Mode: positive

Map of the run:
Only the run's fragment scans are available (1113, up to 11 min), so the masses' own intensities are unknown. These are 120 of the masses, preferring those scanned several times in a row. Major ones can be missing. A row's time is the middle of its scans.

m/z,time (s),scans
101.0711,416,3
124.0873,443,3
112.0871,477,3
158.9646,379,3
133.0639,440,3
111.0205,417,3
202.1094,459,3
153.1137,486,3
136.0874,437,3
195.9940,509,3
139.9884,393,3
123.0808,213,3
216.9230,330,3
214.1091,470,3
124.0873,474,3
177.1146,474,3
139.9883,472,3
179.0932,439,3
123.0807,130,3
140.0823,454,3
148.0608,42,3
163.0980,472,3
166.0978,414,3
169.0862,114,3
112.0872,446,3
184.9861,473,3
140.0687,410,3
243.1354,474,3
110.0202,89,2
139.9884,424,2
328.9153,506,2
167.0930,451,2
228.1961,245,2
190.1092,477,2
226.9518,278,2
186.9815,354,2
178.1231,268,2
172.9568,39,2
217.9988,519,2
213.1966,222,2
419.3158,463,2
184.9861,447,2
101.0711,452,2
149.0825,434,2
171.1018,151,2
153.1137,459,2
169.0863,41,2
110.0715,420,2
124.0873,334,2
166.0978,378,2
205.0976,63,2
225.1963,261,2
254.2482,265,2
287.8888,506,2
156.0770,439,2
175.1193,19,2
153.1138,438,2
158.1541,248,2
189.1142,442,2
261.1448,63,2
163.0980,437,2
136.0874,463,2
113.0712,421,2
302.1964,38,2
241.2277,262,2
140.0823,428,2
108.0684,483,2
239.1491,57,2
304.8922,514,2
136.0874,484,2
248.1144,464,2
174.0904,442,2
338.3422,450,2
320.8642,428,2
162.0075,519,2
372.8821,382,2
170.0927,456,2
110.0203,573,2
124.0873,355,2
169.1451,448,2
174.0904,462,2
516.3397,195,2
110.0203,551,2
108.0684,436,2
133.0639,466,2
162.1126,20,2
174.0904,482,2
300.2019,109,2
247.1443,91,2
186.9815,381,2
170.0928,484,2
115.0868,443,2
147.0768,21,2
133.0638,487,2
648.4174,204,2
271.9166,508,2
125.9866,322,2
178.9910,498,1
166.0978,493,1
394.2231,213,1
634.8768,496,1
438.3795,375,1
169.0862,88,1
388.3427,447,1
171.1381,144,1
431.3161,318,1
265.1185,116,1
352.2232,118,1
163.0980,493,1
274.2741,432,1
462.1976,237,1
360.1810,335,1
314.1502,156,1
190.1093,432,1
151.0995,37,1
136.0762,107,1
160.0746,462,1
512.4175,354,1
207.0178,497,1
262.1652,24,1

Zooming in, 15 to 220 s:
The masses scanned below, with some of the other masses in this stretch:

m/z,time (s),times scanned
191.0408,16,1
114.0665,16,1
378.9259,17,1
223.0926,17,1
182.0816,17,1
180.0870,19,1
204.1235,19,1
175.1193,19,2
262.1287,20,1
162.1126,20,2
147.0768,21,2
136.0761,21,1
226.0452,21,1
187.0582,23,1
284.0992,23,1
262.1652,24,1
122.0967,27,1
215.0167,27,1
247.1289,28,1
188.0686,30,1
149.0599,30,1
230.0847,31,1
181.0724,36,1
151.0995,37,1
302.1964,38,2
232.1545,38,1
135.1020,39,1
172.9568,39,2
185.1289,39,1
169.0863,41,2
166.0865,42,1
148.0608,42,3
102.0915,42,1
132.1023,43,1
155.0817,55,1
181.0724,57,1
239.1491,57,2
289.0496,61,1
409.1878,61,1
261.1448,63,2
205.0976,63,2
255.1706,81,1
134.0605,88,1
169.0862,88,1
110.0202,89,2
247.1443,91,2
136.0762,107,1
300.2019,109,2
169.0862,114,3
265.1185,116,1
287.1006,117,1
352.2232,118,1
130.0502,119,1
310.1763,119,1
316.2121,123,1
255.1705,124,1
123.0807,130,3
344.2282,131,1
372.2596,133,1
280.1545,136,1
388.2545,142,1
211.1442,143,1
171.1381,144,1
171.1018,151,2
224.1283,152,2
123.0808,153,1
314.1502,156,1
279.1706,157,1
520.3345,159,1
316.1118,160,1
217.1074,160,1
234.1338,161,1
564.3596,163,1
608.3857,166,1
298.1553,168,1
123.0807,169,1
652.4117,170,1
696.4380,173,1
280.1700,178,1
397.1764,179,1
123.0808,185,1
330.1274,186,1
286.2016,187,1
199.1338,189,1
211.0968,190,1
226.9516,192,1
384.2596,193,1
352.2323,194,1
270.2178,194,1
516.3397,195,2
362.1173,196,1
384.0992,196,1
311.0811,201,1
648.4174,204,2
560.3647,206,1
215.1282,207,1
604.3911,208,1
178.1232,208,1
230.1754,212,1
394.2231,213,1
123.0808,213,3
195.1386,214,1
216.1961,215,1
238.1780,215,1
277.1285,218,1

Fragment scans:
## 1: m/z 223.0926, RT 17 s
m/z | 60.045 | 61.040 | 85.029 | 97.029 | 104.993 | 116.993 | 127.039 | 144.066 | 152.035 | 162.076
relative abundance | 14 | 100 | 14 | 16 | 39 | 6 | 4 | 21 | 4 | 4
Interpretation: Ion C7H15N2O6+, likely [M+H]+ of C7H14N2O6; structure open. Likely class: Organooxygen compounds.
Candidates for C7H14N2O6 [M+H]+, with the chance of each: 49% NC(=O)NC1OC(CO)C(O)C(O)C1O; 51% none of these
Peak formulas, by exact mass: 60.045: C2H6NO+ (C5H9NO5 lost); 85.029: C4H5O2+ (C3H10N2O4 lost); 97.029: C5H5O2+; 116.993: C2HN2O4+; 127.039: C6H7O3+; 144.066: C6H10NO3+ (CH5NO3 lost); 152.035: C7H6NO3+; 162.076: C6H12NO4+ (CH3NO2 lost)

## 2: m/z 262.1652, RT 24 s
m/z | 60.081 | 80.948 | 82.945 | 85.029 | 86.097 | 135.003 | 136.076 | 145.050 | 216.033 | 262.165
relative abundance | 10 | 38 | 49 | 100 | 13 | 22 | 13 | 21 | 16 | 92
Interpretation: acylcarnitine; CAR 5:0;O; C12H23NO5; [M+H]+. The places of the oxygens and of any double bond are not determined.
Peak formulas, by exact mass: 60.081: C3H10N+; 85.029: C4H5O2+ (C8H19NO3 lost); 86.097: C5H12N+ (C7H12O5 lost); 136.076: C8H10NO+; 145.050: C6H9O4+ (C6H15NO lost); 262.165: C12H24NO5+ (precursor)

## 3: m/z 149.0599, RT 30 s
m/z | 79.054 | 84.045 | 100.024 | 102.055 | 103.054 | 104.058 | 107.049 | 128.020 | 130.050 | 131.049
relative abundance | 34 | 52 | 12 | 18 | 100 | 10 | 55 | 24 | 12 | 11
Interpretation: Ion C9H9O2+, likely [M+H]+ of C9H8O2; structure open.
Peak formulas, by exact mass: 79.054: C6H7+ (C3H2O2 lost); 103.054: C8H7+ (CH2O2 lost); 107.049: C7H7O+ (C2H2O lost); 131.049: C9H7O+ (H2O lost)

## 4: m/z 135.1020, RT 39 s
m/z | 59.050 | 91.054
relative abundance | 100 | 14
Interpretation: Ion C6H15O3+, likely [M+H]+ of C6H14O3; structure open. Likely class: Organooxygen compounds.
Candidates for C6H14O3 [M+H]+, with the chance of each: 44% Diglyme, COCCOCCOC; 4% poly(propylene glycol) macromolecule, CC(O)COC(C)CO; 52% none of these
Peak formulas, by exact mass: 59.050: C3H7O+ (C3H8O2 lost)

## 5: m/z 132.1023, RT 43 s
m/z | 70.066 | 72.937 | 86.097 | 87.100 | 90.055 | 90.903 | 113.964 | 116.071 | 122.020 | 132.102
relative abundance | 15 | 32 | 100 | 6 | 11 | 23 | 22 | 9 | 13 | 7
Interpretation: Ion C6H14NO2+, likely [M+H]+ of C6H13NO2; structure open. Likely class: Carboxylic acids and derivatives.
Candidates for C6H13NO2 [M+H]+, with the chance of each: 28% Leucine, CC(C)CC(N)C(=O)O; 12% Isoleucine, CCC(C)C(N)C(=O)O; 5% Norleucine, CCCCC(N)C(=O)O; 55% none of these
Peak formulas, by exact mass: 70.066: C4H8N+ (C2H6O2 lost); 86.097: C5H12N+ (CH2O2 lost); 90.055: C3H8NO2+ (C3H6 lost); 116.071: C5H10NO2+ (CH4 lost); 132.102: C6H14NO2+ (precursor)

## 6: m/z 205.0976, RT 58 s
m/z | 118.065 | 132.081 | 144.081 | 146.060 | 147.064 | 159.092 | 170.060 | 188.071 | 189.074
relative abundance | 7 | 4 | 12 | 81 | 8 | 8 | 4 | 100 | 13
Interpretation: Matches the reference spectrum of Tryptophan. Formula C11H12N2O2, ion [M+H]+, structure NC(Cc1c[nH]c2ccccc12)C(=O)O. The isomer O=C(O)CNCc1c[nH]c2ccccc12 fits about as well. Class: Organoheterocyclic compounds > Indoles and derivatives.
Peak formulas, by exact mass: 118.065: C8H8N+ (C3H5NO2 lost); 132.081: C9H10N+ (C2H3NO2 lost); 144.081: C10H10N+ (CH3NO2 lost); 146.060: C9H8NO+ (C2H5NO lost); 159.092: C10H11N2+ (CH2O2 lost); 170.060: C11H8NO+ (H2O + NH3 lost); 188.071: C11H10NO2+ (NH3 lost)

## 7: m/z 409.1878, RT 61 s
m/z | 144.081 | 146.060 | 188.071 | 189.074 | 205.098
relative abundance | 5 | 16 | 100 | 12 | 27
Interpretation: Elutes with scan 6, and the two masses fit one molecule, C11H12N2O2, as [M+H]+ there and [2M+H]+ here. So this ion is probably C22H25N4O4+.
Peak formulas, by exact mass: 144.081: C10H10N+; 146.060: C9H8NO+; 188.071: C11H10NO2+; 205.098: C11H13N2O2+

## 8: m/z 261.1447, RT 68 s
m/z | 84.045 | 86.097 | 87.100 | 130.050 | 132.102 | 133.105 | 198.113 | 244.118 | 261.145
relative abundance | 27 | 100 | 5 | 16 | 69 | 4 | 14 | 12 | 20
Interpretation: Putatively gamma-Glutamylleucine (C11H20N2O5, [M+H]+): OC(=O)C(CC(C)C)NC(=O)CCC(N)C(=O)O Regioisomers cannot be ruled out by MS2. Class: Organic acids and derivatives > Carboxylic acids and derivatives.
Peak formulas, by exact mass: 84.045: C4H6NO+ (C7H15NO4 lost); 86.097: C5H12N+ (C6H9NO5 lost); 130.050: C5H8NO3+ (C6H13NO2 lost); 132.102: C6H14NO2+ (C5H7NO3 lost); 198.113: C10H16NO3+ (CH5NO2 lost); 244.118: C11H18NO5+ (NH3 lost); 261.145: C11H21N2O5+ (precursor)

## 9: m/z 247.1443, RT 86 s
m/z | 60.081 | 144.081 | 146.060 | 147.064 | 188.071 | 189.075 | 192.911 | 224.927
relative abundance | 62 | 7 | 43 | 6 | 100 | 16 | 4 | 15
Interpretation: Neutral formula C14H18N2O2 ([M+H]+); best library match Hypaphorine, SMILES [N+](C)(C)(C)C(Cc1c[nH]c2ccccc12)C(=O)[O-]. Belongs to Organic acids and derivatives / Carboxylic acids and derivatives.
Peak formulas, by exact mass: 60.081: C3H10N+ protonated trimethylamine; 144.081: C10H10N+ (C4H9NO2 lost); 146.060: C9H8NO+ (C5H11NO lost); 188.071: C11H10NO2+ (C3H9N lost)

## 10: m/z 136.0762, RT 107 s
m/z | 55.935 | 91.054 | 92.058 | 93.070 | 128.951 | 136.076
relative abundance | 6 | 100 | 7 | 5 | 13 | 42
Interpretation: The ion is C8H10NO+. Likely class: Benzene and substituted derivatives.
Peak formulas, by exact mass: 91.054: C7H7+ (CH3NO lost); 93.070: C7H9+ (HNCO lost); 136.076: C8H10NO+ (precursor)

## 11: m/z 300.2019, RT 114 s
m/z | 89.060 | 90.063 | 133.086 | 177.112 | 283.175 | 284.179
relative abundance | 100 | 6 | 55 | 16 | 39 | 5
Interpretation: Best structure, with high confidence: Hexaethylene glycol, OCCOCCOCCOCCOCCOCCO (C12H26O7, [M+NH4]+). Likely class: Organooxygen compounds.
Candidates for C12H26O7 [M+NH4]+, with the chance of each: 94% Hexaethylene glycol, OCCOCCOCCOCCOCCOCCO; 6% none of these
Peak formulas, by exact mass: 89.060: C4H9O2+ from *CCOCCO; 133.086: C6H13O3+ from *CCOCCOCCO; 283.175: C12H27O7+ (NH3 lost)

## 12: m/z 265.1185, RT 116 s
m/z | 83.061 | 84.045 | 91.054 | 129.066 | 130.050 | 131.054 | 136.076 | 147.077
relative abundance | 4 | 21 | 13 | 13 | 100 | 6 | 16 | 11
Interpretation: [M+H]+, C13H16N2O4, NC(=O)CCC(NC(=O)Cc1ccccc1)C(=O)O, Phenylacetylglutamine [level 2]. Belongs to Organic acids and derivatives > Carboxylic acids and derivatives.
Peak formulas, by exact mass: 83.061: C4H7N2+ (C9H10O4 lost); 84.045: C4H6NO+ (C9H11NO3 lost); 91.054: C7H7+ benzyl/tropylium; 129.066: C5H9N2O2+ (C8H8O2 lost); 130.050: C5H8NO3+ from *C(CCC(N)=O)C(=O)O; 136.076: C8H10NO+ from *NC(=O)Cc1ccccc1; 147.077: C5H11N2O3+ from *NC(CCC(N)=O)C(=O)O

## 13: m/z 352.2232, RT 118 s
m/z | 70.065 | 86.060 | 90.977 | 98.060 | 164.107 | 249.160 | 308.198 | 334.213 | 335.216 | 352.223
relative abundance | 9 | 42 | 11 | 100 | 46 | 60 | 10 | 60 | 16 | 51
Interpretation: Tentative composition C18H30N3O4+.
Peak formulas, by exact mass: 70.065: C4H8N+; 86.060: C4H8NO+; 98.060: C5H8NO+; 164.107: C10H14NO+ (C8H16N2O3 lost); 249.160: C14H21N2O2+ (C4H9NO2 lost); 308.198: C16H26N3O3+ (C2H4O lost); 334.213: C18H28N3O3+ (H2O lost); 352.223: C18H30N3O4+ (precursor)

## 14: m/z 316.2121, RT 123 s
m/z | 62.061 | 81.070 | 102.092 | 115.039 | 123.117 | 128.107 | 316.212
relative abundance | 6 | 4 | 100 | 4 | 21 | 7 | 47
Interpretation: Ion C16H30NO5+, likely [M+H]+ of C16H29NO5; structure open. Likely class: Fatty Acyls.
Candidates for C16H29NO5 [M+H]+, with the chance of each: 11% COC(=O)CCC(=O)OCCN1C(C)(C)CC(O)CC1(C)C; 3% CC1(C)CC(OC(=O)CCCC(=O)O)CC(C)(C)N1CCO (in silico); 3% COC(=O)CCC(=O)OC1CC(C)(C)N(CCO)C(C)(C)C1 (in silico); 83% none of these
Peak formulas, by exact mass: 62.061: C2H8NO+; 81.070: C6H9+; 102.092: C5H12NO+; 115.039: C5H7O3+; 123.117: C9H15+ (C7H15NO5 lost); 128.107: C7H14NO+ (C9H16O4 lost); 316.212: C16H30NO5+ (precursor)

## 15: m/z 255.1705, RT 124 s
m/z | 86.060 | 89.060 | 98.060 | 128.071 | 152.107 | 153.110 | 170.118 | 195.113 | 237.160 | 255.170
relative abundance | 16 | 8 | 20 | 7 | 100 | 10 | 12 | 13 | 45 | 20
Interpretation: Ion C13H23N2O3+, likely [M+H]+ of C13H22N2O3; structure open.
Peak formulas, by exact mass: 86.060: C4H8NO+ (C9H15NO2 lost); 98.060: C5H8NO+ (C8H15NO2 lost); 128.071: C6H10NO2+ (C7H13NO lost); 152.107: C9H14NO+ (C4H9NO2 lost); 170.118: C9H16NO2+ (C4H7NO lost); 195.113: C10H15N2O2+ (C3H8O lost); 237.160: C13H21N2O2+ (H2O lost); 255.170: C13H23N2O3+ (precursor)

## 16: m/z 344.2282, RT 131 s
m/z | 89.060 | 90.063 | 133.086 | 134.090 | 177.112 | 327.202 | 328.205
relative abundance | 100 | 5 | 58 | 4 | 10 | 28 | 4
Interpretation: Best structure, with high confidence: heptaethylene glycol, OCCOCCOCCOCCOCCOCCOCCO (C14H30O8, [M+NH4]+). Likely class: Organooxygen compounds.
Candidates for C14H30O8 [M+NH4]+, with the chance of each: 96% heptaethylene glycol, OCCOCCOCCOCCOCCOCCOCCO; 4% none of these
Peak formulas, by exact mass: 89.060: C4H9O2+ from *CCOCCO; 133.086: C6H13O3+ from *CCOCCOCCO; 177.112: C8H17O4+ from *CCOCCOCCOCCO; 327.202: C14H31O8+ (NH3 lost)

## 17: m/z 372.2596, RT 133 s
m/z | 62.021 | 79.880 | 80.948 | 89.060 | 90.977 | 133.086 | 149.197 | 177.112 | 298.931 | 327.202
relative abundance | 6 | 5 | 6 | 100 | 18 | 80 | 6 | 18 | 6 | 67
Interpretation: Ion C16H38NO8+, likely [M+NH4]+ of C16H34O8; structure open. Likely class: Organooxygen compounds.
Candidates for C16H34O8 [M+NH4]+, with the chance of each: 20% CCOCCOCCOCCOCCOCCOCCOCCO; 80% none of these
Peak formulas, by exact mass: 89.060: C4H9O2+; 133.086: C6H13O3+; 177.112: C8H17O4+; 327.202: C14H31O8+ (C2H7N lost)

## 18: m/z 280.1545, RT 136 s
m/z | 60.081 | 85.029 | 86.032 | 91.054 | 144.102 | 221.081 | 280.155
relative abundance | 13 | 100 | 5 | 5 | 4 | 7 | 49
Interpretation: Level 2: Phenylacetyl-carnitine | C15H22NO4 | [M]+ | C[N+](C)(C)CC(CC(=O)O)OC(=O)Cc1ccccc1.
Peak formulas, by exact mass: 60.081: C3H10N+ protonated trimethylamine; 85.029: C4H5O2+ acylcarnitine marker; 91.054: C7H7+ benzyl/tropylium; 144.102: C7H14NO2+ (C8H8O2 lost); 221.081: C12H13O4+ from *CC(CC(=O)O)OC(=O)Cc1ccccc1; 280.155: C15H22NO4+ (precursor)

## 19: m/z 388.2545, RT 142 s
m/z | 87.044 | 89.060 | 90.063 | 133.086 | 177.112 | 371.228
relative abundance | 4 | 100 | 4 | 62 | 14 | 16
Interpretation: Best structure, with high confidence: Octaethylene glycol, OCCOCCOCCOCCOCCOCCOCCOCCO (C16H34O9, [M+NH4]+). Likely class: Organooxygen compounds.
Candidates for C16H34O9 [M+NH4]+, with the chance of each: 90% Octaethylene glycol, OCCOCCOCCOCCOCCOCCOCCOCCO; 10% none of these
Peak formulas, by exact mass: 87.044: C4H7O2+; 89.060: C4H9O2+ from *CCOCCO; 133.086: C6H13O3+ from *CCOCCOCCO; 177.112: C8H17O4+ from *CCOCCOCCOCCO; 371.228: C16H35O9+ (NH3 lost)

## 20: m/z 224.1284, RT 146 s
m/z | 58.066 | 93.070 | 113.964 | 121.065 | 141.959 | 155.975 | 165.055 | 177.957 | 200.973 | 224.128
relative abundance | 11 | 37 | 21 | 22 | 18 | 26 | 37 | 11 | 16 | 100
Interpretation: The ion is C12H18NO3+.
Peak formulas, by exact mass: 58.066: C3H8N+ (C9H10O3 lost); 93.070: C7H9+ (C5H9NO3 lost); 121.065: C8H9O+ (C4H9NO2 lost); 165.055: C9H9O3+ (C3H9N lost); 224.128: C12H18NO3+ (precursor)

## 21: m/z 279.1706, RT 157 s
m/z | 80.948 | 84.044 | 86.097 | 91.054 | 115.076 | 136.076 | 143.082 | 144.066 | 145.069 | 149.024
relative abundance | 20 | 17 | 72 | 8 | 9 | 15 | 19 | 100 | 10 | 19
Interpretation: Ion C15H23N2O3+, likely [M+H]+ of C15H22N2O3; structure open. Likely class: Carboxylic acids and derivatives.
Candidates for C15H22N2O3 [M+H]+, with the chance of each: 7% H-Ile-Phe, CCC(C)C(N)C(=O)NC(Cc1ccccc1)C(=O)O; 6% H-Leu-Phe-OH, CC(C)CC(N)C(=O)NC(Cc1ccccc1)C(=O)O; 87% none of these
Peak formulas, by exact mass: 84.044: C4H6NO+ (C11H17NO2 lost); 86.097: C5H12N+ (C10H11NO3 lost); 91.054: C7H7+ (C8H16N2O3 lost); 115.076: C6H11O2+ (C9H12N2O lost); 136.076: C8H10NO+ (C7H13NO2 lost); 143.082: C6H11N2O2+ (C9H12O lost); 144.066: C6H10NO3+ (C9H13N lost); 149.024: C8H5O3+ (C7H18N2 lost)

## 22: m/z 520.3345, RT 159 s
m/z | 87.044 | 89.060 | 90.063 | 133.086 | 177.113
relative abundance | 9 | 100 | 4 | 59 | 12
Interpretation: undecaethylene glycol, C22H46O12, [M+NH4]+, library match (level 2). SMILES OCCOCCOCCOCCOCCOCCOCCOCCOCCOCCOCCO. (Organic oxygen compounds / Organooxygen compounds).
Peak formulas, by exact mass: 87.044: C4H7O2+; 89.060: C4H9O2+ from *CCOCCO; 133.086: C6H13O3+ from *CCOCCOCCO; 177.113: C8H17O4+ from *CCOCCOCCOCCO

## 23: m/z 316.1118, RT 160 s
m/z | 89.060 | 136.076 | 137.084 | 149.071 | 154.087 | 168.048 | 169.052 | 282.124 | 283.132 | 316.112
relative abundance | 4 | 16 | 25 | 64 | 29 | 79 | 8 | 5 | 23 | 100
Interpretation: C16H17N3O2S, seen as [M+H]+. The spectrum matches Omeprazole 4-desmethylthioether, COc1ccc2[nH]c(SCc3ncc(C)c(O)c3C)nc2c1 (MSI level 2). (Benzimidazoles).
Peak formulas, by exact mass: 136.076: C8H10NO+ from *Cc1ncc(C)c(O)c1C; 137.084: C8H11NO+•; 149.071: C8H9N2O+ from *c1nc2cc(OC)ccc2[nH]1; 168.048: C8H10NOS+ from *SCc1ncc(C)c(O)c1C; 282.124: C16H16N3O2+ (H2S lost); 283.132: C16H17N3O2+•; 316.112: C16H18N3O2S+ (precursor)

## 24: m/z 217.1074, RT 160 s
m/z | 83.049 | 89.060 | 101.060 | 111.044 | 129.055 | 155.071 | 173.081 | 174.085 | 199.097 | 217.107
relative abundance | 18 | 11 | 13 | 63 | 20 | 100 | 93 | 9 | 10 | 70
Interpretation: The ion is C10H17O5+.
Peak formulas, by exact mass: 83.049: C5H7O+ (C5H10O4 lost); 89.060: C4H9O2+ (C6H8O3 lost); 101.060: C5H9O2+ (C5H8O3 lost); 111.044: C6H7O2+ (C4H10O3 lost); 129.055: C6H9O3+ (C4H8O2 lost); 155.071: C8H11O3+ (C2H6O2 lost); 173.081: C8H13O4+ (C2H4O lost); 199.097: C10H15O4+ (H2O lost); 217.107: C10H17O5+ (precursor)

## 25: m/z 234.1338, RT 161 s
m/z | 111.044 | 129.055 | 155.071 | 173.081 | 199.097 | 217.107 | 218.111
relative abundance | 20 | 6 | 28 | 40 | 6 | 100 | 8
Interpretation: The ion is C10H20NO5+.
Peak formulas, by exact mass: 111.044: C6H7O2+; 129.055: C6H9O3+ (C4H11NO2 lost); 155.071: C8H11O3+; 173.081: C8H13O4+ (C2H7NO lost); 199.097: C10H15O4+ (H2O + NH3 lost); 217.107: C10H17O5+ (NH3 lost)

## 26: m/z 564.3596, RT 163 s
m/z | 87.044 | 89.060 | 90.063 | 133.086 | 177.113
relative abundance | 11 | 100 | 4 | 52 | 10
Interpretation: Putatively dodecaethylene glycol (C24H50O13, [M+NH4]+): OCCOCCOCCOCCOCCOCCOCCOCCOCCOCCOCCOCCO. (Organooxygen compounds).
Peak formulas, by exact mass: 87.044: C4H7O2+; 89.060: C4H9O2+ from *CCOCCO; 133.086: C6H13O3+ from *CCOCCOCCO; 177.113: C8H17O4+ from *CCOCCOCCOCCO

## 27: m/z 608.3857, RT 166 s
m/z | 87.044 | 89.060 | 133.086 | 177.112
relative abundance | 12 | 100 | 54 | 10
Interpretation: C26H54O14, [M+NH4]+: HO-PEG13-OH or an isomer (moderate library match). OCCOCCOCCOCCOCCOCCOCCOCCOCCOCCOCCOCCOCCO.
Peak formulas, by exact mass: 87.044: C4H7O2+; 89.060: C4H9O2+; 133.086: C6H13O3+; 177.112: C8H17O4+

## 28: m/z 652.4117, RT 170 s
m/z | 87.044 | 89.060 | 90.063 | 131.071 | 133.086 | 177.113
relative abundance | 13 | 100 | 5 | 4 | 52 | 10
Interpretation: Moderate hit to HO-PEG14-OH, OCCOCCOCCOCCOCCOCCOCCOCCOCCOCCOCCOCCOCCOCCO; C28H58O15 as [M+NH4]+. The formula is firmer than the structure.
Peak formulas, by exact mass: 87.044: C4H7O2+; 89.060: C4H9O2+; 131.071: C6H11O3+; 133.086: C6H13O3+; 177.113: C8H17O4+

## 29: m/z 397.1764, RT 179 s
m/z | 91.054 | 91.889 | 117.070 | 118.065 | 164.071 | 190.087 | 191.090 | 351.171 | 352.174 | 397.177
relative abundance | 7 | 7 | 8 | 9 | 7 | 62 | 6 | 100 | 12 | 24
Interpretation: Tentative: Benazeprilat (C22H24N2O5, [M+H]+), O=C(O)CN1C(=O)C(NC(CCc2ccccc2)C(=O)O)CCc2ccccc21, or a close isomer. Belongs to Organic acids and derivatives / Carboxylic acids and derivatives.
Peak formulas, by exact mass: 91.054: C7H7+; 117.070: C9H9+; 118.065: C8H8N+; 164.071: C9H10NO2+; 190.087: C11H12NO2+; 351.171: C21H23N2O3+ (CH2O2 lost); 397.177: C22H25N2O5+ (precursor)

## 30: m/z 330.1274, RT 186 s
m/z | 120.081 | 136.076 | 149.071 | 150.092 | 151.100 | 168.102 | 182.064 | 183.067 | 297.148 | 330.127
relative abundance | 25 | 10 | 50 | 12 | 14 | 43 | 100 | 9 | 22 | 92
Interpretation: C17H19N3O2S, seen as [M+H]+. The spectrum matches Ufiprazole, C(Sc1nc2ccc(OC)cc2[nH]1)c1ncc(C)c(OC)c1C (MSI level 2). (Organoheterocyclic compounds > Benzimidazoles).
Peak formulas, by exact mass: 120.081: C8H10N+; 136.076: C8H10NO+ from *c1ncc(C)c(OC)c1C; 149.071: C8H9N2O+ from *c1nc2ccc(OC)cc2[nH]1; 150.092: C9H12NO+ from *Cc1ncc(C)c(OC)c1C; 151.100: C9H13NO+•; 168.102: C9H14NO2+ (C8H6N2S lost); 182.064: C9H12NOS+ from *SCc1ncc(C)c(OC)c1C; 297.148: C17H19N3O2+•; 330.127: C17H20N3O2S+ (precursor)

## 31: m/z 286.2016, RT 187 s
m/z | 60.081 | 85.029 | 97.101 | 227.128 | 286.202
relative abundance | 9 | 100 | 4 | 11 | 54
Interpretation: The ion is C15H28NO4+. Likely class: Fatty Acyls.
Peak formulas, by exact mass: 60.081: C3H10N+; 85.029: C4H5O2+; 97.101: C7H13+ (C8H15NO4 lost); 227.128: C12H19O4+ (C3H9N lost); 286.202: C15H28NO4+ (precursor)

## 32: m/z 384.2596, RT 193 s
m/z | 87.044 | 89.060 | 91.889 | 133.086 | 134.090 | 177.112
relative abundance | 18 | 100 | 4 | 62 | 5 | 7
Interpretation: Ion C17H38NO8+, likely [M+NH4]+ of C17H34O8; structure open. Likely class: Organooxygen compounds.
Candidates for C17H34O8 [M+NH4]+, with the chance of each: 20% C=C(C)OCCOCCOCCOCCOCCOCCOCCO; 15% CC1(C)OCCOCCOCCOCCOCCOCCOCCO1 (in silico); 65% none of these
Peak formulas, by exact mass: 87.044: C4H7O2+; 89.060: C4H9O2+; 133.086: C6H13O3+; 177.112: C8H17O4+

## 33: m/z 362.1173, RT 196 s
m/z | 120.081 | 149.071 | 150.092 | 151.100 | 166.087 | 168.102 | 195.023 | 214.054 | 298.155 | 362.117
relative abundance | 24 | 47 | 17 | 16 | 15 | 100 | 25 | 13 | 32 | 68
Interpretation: Level 3: C17H19N3O4S | [M+H]+ | Omeprazole sulfone or isomer | COc1ccc2[nH]c(S(=O)(=O)Cc3ncc(C)c(OC)c3C)nc2c1. Compound class: Benzimidazoles.
Peak formulas, by exact mass: 120.081: C8H10N+; 149.071: C8H9N2O+; 150.092: C9H12NO+; 151.100: C9H13NO+•; 166.087: C9H12NO2+ (C8H8N2O2S lost); 168.102: C9H14NO2+ (C8H6N2O2S lost); 214.054: C9H12NO3S+ (C8H8N2O lost); 298.155: C17H20N3O2+ (O2S lost); 362.117: C17H20N3O4S+ (precursor)

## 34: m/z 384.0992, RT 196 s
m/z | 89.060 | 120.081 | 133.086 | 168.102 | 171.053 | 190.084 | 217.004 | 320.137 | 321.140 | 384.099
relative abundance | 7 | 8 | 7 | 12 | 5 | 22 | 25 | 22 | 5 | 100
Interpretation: Appears at about the same time as scan 33, and together they fit one molecule, C17H19N3O4S, as [M+H]+ there and [M+Na]+ here. Likely Omeprazole sulfone, COc1ccc2nc(S(=O)(=O)Cc3ncc(C)c(OC)c3C)[nH]c2c1 (C17H19N3O4S, [M+Na]+). Likely class: Benzimidazoles.
Candidates for C17H19N3O4S [M+Na]+, with the chance of each: 86% Omeprazole sulfone, COc1ccc2nc(S(=O)(=O)Cc3ncc(C)c(OC)c3C)[nH]c2c1; 14% none of these
Peak formulas, by exact mass: 120.081: C8H10N+; 168.102: C9H14NO2+; 171.053: C8H8N2NaO+; 190.084: C9H13NNaO2+ (C8H6N2O2S lost); 217.004: C8H6N2NaO2S+ (C9H13NO2 lost); 320.137: C17H19N3NaO2+ (O2S lost); 384.099: C17H19N3NaO4S+ (precursor)

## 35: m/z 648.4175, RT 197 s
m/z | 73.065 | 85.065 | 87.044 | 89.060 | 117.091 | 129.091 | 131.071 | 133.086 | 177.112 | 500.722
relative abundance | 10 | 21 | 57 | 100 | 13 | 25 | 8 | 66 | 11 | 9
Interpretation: Ion C29H62NO14+, likely [M+NH4]+ of C29H58O14; structure open. Likely class: Organooxygen compounds.
Candidates for C29H58O14 [M+NH4]+, with the chance of each: 50% C=CCOCCOCCOCCOCCOCCOCCOCCOCCOCCOCCOCCOCCOCCO; 3% C=C(C)OCCOCCOCCOCCOCCOCCOCCOCCOCCOCCOCCOCCOCCO (in silico); 47% none of these
Peak formulas, by exact mass: 73.065: C4H9O+; 85.065: C5H9O+; 87.044: C4H7O2+; 89.060: C4H9O2+; 117.091: C6H13O2+; 129.091: C7H13O2+; 131.071: C6H11O3+; 133.086: C6H13O3+; 177.112: C8H17O4+

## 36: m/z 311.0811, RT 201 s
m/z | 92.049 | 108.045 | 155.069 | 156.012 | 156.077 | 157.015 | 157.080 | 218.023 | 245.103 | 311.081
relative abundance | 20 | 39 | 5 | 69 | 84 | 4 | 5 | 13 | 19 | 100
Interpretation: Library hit: Sulfadimethoxine; C12H14N4O4S; [M+H]+; COc1cc(NS(=O)(=O)c2ccc(N)cc2)nc(OC)n1. Ambiguous: Sulfadoxine (COc1ncnc(NS(=O)(=O)c2ccc(N)cc2)c1OC) fits too. Compound class: Benzene and substituted derivatives.
Peak formulas, by exact mass: 92.049: C6H6N+; 108.045: C6H6NO+; 156.012: C6H6NO2S+ (C6H9N3O2 lost); 156.077: C6H10N3O2+ (C6H5NO2S lost); 218.023: C6H8N3O4S+ (C6H7N lost); 245.103: C12H13N4O2+ (H2O2S lost); 311.081: C12H15N4O4S+ (precursor)

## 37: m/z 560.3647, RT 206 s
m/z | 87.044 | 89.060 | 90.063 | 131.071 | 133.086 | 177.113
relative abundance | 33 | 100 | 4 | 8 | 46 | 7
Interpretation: Ion C25H54NO12+, likely [M+NH4]+ of C25H50O12; structure open. Likely class: Organooxygen compounds.
Candidates for C25H50O12 [M+NH4]+, with the chance of each: 44% C=CCOCCOCCOCCOCCOCCOCCOCCOCCOCCOCCOCCO; 5% CC(C)(C)OC(=O)CCOCCOCCOCCOCCOCCOCCOCCOCCOCCO; 3% C=C(C)OCCOCCOCCOCCOCCOCCOCCOCCOCCOCCOCCO (in silico); 48% none of these
Peak formulas, by exact mass: 87.044: C4H7O2+; 89.060: C4H9O2+; 131.071: C6H11O3+; 133.086: C6H13O3+; 177.113: C8H17O4+

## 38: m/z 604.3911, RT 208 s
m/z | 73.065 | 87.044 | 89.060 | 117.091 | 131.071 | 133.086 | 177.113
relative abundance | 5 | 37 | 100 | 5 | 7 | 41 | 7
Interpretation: Ion C27H58NO13+, likely [M+NH4]+ of C27H54O13; structure open.
Candidates for C27H54O13 [M+NH4]+, with the chance of each: 29% CC(C)(C)OC(=O)CCOCCOCCOCCOCCOCCOCCOCCOCCOCCOCCO; 14% C=CCOCCOCCOCCOCCOCCOCCOCCOCCOCCOCCOCCOCCO; 8% COC(=O)CCOCCOCCOCCOCCOCCOCCOCCOCCOCCOCCOC(C)C; 49% none of these
Peak formulas, by exact mass: 73.065: C4H9O+; 87.044: C4H7O2+; 89.060: C4H9O2+; 117.091: C6H13O2+; 131.071: C6H11O3+; 133.086: C6H13O3+; 177.113: C8H17O4+

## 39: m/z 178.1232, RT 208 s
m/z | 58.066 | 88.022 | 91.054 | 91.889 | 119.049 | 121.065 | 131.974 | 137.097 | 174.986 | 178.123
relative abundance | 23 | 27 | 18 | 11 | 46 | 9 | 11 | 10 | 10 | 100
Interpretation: The ion is C11H16NO+.
Candidates for C11H16NO [M]+, with the chance of each: 19% (2-formylphenyl)methyl-trimethylazanium, C[N+](C)(C)Cc1ccccc1C=O; 9% [(E)-2-(4-hydroxyphenyl)ethenyl]-trimethylazanium, C[N+](C)(C)C=Cc1ccc(O)cc1; 5% (3-formylphenyl)methyl-trimethylazanium, C[N+](C)(C)Cc1cccc(C=O)c1; 4% trimethyl(phenacyl)azanium, C[N+](C)(C)CC(=O)c1ccccc1; 63% none of these
Peak formulas, by exact mass: 58.066: C3H8N+ (C8H8O lost); 91.054: C7H7+ (C4H9NO lost); 119.049: C8H7O+ (C3H9N lost); 121.065: C8H9O+ (C3H7N lost); 137.097: C9H13O+ (C2H3N lost); 178.123: C11H16NO+ (precursor)

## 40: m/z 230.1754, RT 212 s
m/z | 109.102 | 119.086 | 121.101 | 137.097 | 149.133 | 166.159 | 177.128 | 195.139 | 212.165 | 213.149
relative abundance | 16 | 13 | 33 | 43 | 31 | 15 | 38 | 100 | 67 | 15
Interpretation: The ion is C12H24NO3+.
Peak formulas, by exact mass: 109.102: C8H13+ (C4H11NO3 lost); 119.086: C9H11+; 121.101: C9H13+; 137.097: C9H13O+; 149.133: C11H17+; 166.159: C11H20N+ (CH2O2 + H2O lost); 177.128: C12H17O+ (2 H2O + NH3 lost); 195.139: C12H19O2+ (H2O + NH3 lost); 212.165: C12H22NO2+ (H2O lost); 213.149: C12H21O3+ (NH3 lost)

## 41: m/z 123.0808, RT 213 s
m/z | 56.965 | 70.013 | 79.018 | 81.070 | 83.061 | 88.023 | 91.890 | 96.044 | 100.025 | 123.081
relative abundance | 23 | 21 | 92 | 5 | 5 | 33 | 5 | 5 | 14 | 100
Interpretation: The ion is C8H11O+. May be an in-source fragment.
Peak formulas, by exact mass: 79.018: C5H3O+ (C3H8 lost); 81.070: C6H9+ (C2H2O lost); 123.081: C8H11O+ (precursor)

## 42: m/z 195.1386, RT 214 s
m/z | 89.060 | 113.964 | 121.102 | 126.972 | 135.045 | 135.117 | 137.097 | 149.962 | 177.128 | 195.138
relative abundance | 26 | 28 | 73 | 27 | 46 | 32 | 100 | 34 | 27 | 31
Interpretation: The ion is C12H19O2+.
Peak formulas, by exact mass: 121.102: C9H13+ (C3H6O2 lost); 135.117: C10H15+ (C2H4O2 lost); 137.097: C9H13O+ (C3H6O lost); 177.128: C12H17O+ (H2O lost); 195.138: C12H19O2+ (precursor)

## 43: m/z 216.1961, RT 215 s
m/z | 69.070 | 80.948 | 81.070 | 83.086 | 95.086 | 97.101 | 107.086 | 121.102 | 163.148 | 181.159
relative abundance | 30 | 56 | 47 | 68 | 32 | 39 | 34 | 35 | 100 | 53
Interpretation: The ion is C12H26NO2+.
Candidates for C12H25NO2 [M+H]+, with the chance of each: 15% 12-hydroxydodecanamide, NC(=O)CCCCCCCCCCCO; 7% 3-hydroxydodecanamide, CCCCCCCCCC(O)CC(N)=O; 78% none of these
Peak formulas, by exact mass: 69.070: C5H9+ (C7H17NO2 lost); 81.070: C6H9+; 83.086: C6H11+ (C6H15NO2 lost); 95.086: C7H11+; 97.101: C7H13+ (C5H13NO2 lost); 107.086: C8H11+; 121.102: C9H13+; 163.148: C12H19+ (2 H2O + NH3 lost); 181.159: C12H21O+ (H2O + NH3 lost)

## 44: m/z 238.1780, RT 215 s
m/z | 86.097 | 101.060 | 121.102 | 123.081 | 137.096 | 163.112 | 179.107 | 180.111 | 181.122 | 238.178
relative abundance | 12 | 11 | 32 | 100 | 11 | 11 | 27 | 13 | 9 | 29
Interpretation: The ion is C12H25NNaO2+. Another ion of the same compound would help confirm this.
Peak formulas, by exact mass: 86.097: C5H12N+ (C7H13NaO2 lost); 101.060: C5H9O2+ (C7H16NNa lost); 121.102: C9H13+; 123.081: C8H11O+; 137.096: C9H13O+; 238.178: C12H25NNaO2+ (precursor)

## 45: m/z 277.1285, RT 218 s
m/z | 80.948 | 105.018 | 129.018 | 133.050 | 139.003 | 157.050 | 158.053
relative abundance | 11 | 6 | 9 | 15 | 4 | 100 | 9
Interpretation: [M+H]+ of Triethyl citrate (C12H20O7); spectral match. CCOC(=O)CC(O)(CC(=O)OCC)C(=O)OCC. Compound class: Carboxylic acids and derivatives.
Peak formulas, by exact mass: 105.018: C3H5O4+ (C9H16O3 lost); 129.018: C5H5O4+ (C7H16O3 lost); 133.050: C5H9O4+ (C7H12O3 lost); 157.050: C7H9O4+ (C5H12O3 lost)

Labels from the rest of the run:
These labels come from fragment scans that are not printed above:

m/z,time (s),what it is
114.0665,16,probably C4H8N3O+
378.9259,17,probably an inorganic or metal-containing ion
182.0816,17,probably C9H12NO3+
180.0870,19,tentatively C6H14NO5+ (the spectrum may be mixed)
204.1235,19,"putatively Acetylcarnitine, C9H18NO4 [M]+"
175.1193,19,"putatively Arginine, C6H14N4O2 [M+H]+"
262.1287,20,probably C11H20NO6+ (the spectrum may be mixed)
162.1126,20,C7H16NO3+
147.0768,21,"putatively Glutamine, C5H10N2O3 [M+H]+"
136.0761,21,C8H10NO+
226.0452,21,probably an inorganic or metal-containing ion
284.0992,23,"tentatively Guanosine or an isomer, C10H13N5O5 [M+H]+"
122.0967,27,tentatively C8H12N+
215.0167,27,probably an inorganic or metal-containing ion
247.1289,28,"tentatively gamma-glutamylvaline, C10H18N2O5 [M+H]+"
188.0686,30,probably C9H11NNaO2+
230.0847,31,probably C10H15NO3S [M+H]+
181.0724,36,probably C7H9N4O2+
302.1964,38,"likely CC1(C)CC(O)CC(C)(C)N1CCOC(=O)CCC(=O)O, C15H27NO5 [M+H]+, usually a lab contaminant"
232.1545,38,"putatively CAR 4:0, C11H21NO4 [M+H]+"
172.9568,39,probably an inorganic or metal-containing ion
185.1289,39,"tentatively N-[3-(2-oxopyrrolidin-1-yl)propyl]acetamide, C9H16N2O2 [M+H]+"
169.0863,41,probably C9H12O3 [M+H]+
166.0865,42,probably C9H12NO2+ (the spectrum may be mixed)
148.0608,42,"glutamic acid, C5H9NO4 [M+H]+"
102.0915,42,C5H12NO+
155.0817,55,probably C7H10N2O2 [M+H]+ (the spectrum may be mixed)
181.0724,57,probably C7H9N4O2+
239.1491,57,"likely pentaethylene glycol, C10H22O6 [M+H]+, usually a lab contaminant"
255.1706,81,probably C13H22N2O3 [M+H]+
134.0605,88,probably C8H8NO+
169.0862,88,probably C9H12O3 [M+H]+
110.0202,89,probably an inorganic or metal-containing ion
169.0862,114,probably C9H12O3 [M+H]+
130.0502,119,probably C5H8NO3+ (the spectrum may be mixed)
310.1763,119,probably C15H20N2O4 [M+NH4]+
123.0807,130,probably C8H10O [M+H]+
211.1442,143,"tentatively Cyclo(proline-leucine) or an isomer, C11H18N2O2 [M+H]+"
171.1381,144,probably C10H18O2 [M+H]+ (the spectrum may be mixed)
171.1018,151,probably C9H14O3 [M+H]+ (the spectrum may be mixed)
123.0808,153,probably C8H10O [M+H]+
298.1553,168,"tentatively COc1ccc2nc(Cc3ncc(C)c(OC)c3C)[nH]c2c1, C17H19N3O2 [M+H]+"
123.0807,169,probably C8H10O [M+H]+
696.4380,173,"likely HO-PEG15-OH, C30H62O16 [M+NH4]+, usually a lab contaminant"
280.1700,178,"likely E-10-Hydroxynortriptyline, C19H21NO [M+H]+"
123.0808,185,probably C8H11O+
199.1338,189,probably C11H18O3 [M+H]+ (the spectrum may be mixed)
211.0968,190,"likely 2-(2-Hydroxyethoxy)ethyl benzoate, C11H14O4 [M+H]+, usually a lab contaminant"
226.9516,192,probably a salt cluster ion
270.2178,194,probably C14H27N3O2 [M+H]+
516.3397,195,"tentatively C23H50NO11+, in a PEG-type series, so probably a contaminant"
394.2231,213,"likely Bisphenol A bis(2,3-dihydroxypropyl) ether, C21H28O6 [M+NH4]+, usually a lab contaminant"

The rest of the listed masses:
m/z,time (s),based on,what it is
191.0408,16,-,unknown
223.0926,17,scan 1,probably C7H14N2O6 [M+H]+
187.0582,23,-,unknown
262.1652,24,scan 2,"CAR 5:0;O, C12H23NO5 [M+H]+"
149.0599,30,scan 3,probably C9H8O2 [M+H]+
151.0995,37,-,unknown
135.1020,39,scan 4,probably C6H14O3 [M+H]+
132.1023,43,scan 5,probably C6H13NO2 [M+H]+
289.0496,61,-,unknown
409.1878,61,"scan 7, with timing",probably [2M+H]+ of the molecule that gives 205.0976 (putatively Tryptophan or an isomer)
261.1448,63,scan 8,"putatively gamma-Glutamylleucine or an isomer, C11H20N2O5 [M+H]+"
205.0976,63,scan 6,"putatively Tryptophan or an isomer, C11H12N2O2 [M+H]+"
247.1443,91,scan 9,"putatively Hypaphorine, C14H18N2O2 [M+H]+"
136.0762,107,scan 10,C8H10NO+
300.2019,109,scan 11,"Hexaethylene glycol, C12H26O7 [M+NH4]+, usually a lab contaminant"
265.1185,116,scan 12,"putatively Phenylacetylglutamine, C13H16N2O4 [M+H]+"
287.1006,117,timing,probably [M+Na]+ of the molecule that gives 265.1185 (putatively Phenylacetylglutamine)
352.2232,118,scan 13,tentatively C18H30N3O4+
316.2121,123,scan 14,probably C16H29NO5 [M+H]+
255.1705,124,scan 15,probably C13H22N2O3 [M+H]+
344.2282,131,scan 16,"heptaethylene glycol, C14H30O8 [M+NH4]+, usually a lab contaminant"
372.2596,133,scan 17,probably C16H34O8 [M+NH4]+
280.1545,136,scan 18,"putatively Phenylacetyl-carnitine, C15H22NO4 [M]+"
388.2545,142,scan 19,"Octaethylene glycol, C16H34O9 [M+NH4]+, usually a lab contaminant"
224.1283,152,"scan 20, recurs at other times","C12H18NO3+ (perhaps background, or a peak's tail)"
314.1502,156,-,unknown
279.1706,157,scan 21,probably C15H22N2O3 [M+H]+
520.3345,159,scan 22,"putatively undecaethylene glycol, C22H46O12 [M+NH4]+, usually a lab contaminant"
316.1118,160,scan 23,"putatively Omeprazole 4-desmethylthioether, C16H17N3O2S [M+H]+"
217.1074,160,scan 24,C10H17O5+
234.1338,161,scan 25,C10H20NO5+
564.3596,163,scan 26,"putatively dodecaethylene glycol, C24H50O13 [M+NH4]+, usually a lab contaminant"
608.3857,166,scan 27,"tentatively HO-PEG13-OH or an isomer, C26H54O14 [M+NH4]+, usually a lab contaminant"
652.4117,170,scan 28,"tentatively HO-PEG14-OH or an isomer, C28H58O15 [M+NH4]+, usually a lab contaminant"
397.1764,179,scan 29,"tentatively Benazeprilat or an isomer, C22H24N2O5 [M+H]+"
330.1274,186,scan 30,"putatively Ufiprazole, C17H19N3O2S [M+H]+"
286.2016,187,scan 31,C15H28NO4+
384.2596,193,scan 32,probably C17H34O8 [M+NH4]+
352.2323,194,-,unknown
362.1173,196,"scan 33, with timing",probably [M+H]+ of the molecule that gives 384.0992 (likely Omeprazole sulfone)
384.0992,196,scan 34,"likely Omeprazole sulfone, C17H19N3O4S [M+Na]+"
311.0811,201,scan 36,"putatively Sulfadimethoxine or an isomer, C12H14N4O4S [M+H]+, often an added standard"
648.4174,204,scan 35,"probably C29H58O14 [M+NH4]+, in a PEG-type series, so probably a contaminant"
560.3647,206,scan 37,"probably C25H50O12 [M+NH4]+, in a PEG-type series, so probably a contaminant"
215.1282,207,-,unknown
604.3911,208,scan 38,"probably C27H54O13 [M+NH4]+, in a PEG-type series, so probably a contaminant"
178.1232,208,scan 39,C11H16NO+
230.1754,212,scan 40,C12H24NO3+
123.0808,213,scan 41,C8H11O+
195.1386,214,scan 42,C12H19O2+
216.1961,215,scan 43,C12H26NO2+
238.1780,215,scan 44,probably C12H25NNaO2+
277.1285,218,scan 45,"putatively Triethyl citrate, C12H20O7 [M+H]+, usually a lab contaminant"

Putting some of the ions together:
- At 63 s, 2 masses probably come from one molecule, putatively Tryptophan or an isomer (C11H12N2O2): 205.0976 [M+H]+ and 409.1878 [2M+H]+.
- At 116 s, 2 masses probably come from one molecule, putatively Phenylacetylglutamine (C13H16N2O4): 265.1185 [M+H]+ and 287.1006 [M+Na]+.
- At 196 s, 2 masses probably come from one molecule, likely Omeprazole sulfone (C17H19N3O4S): 384.0992 [M+Na]+ and 362.1173 [M+H]+.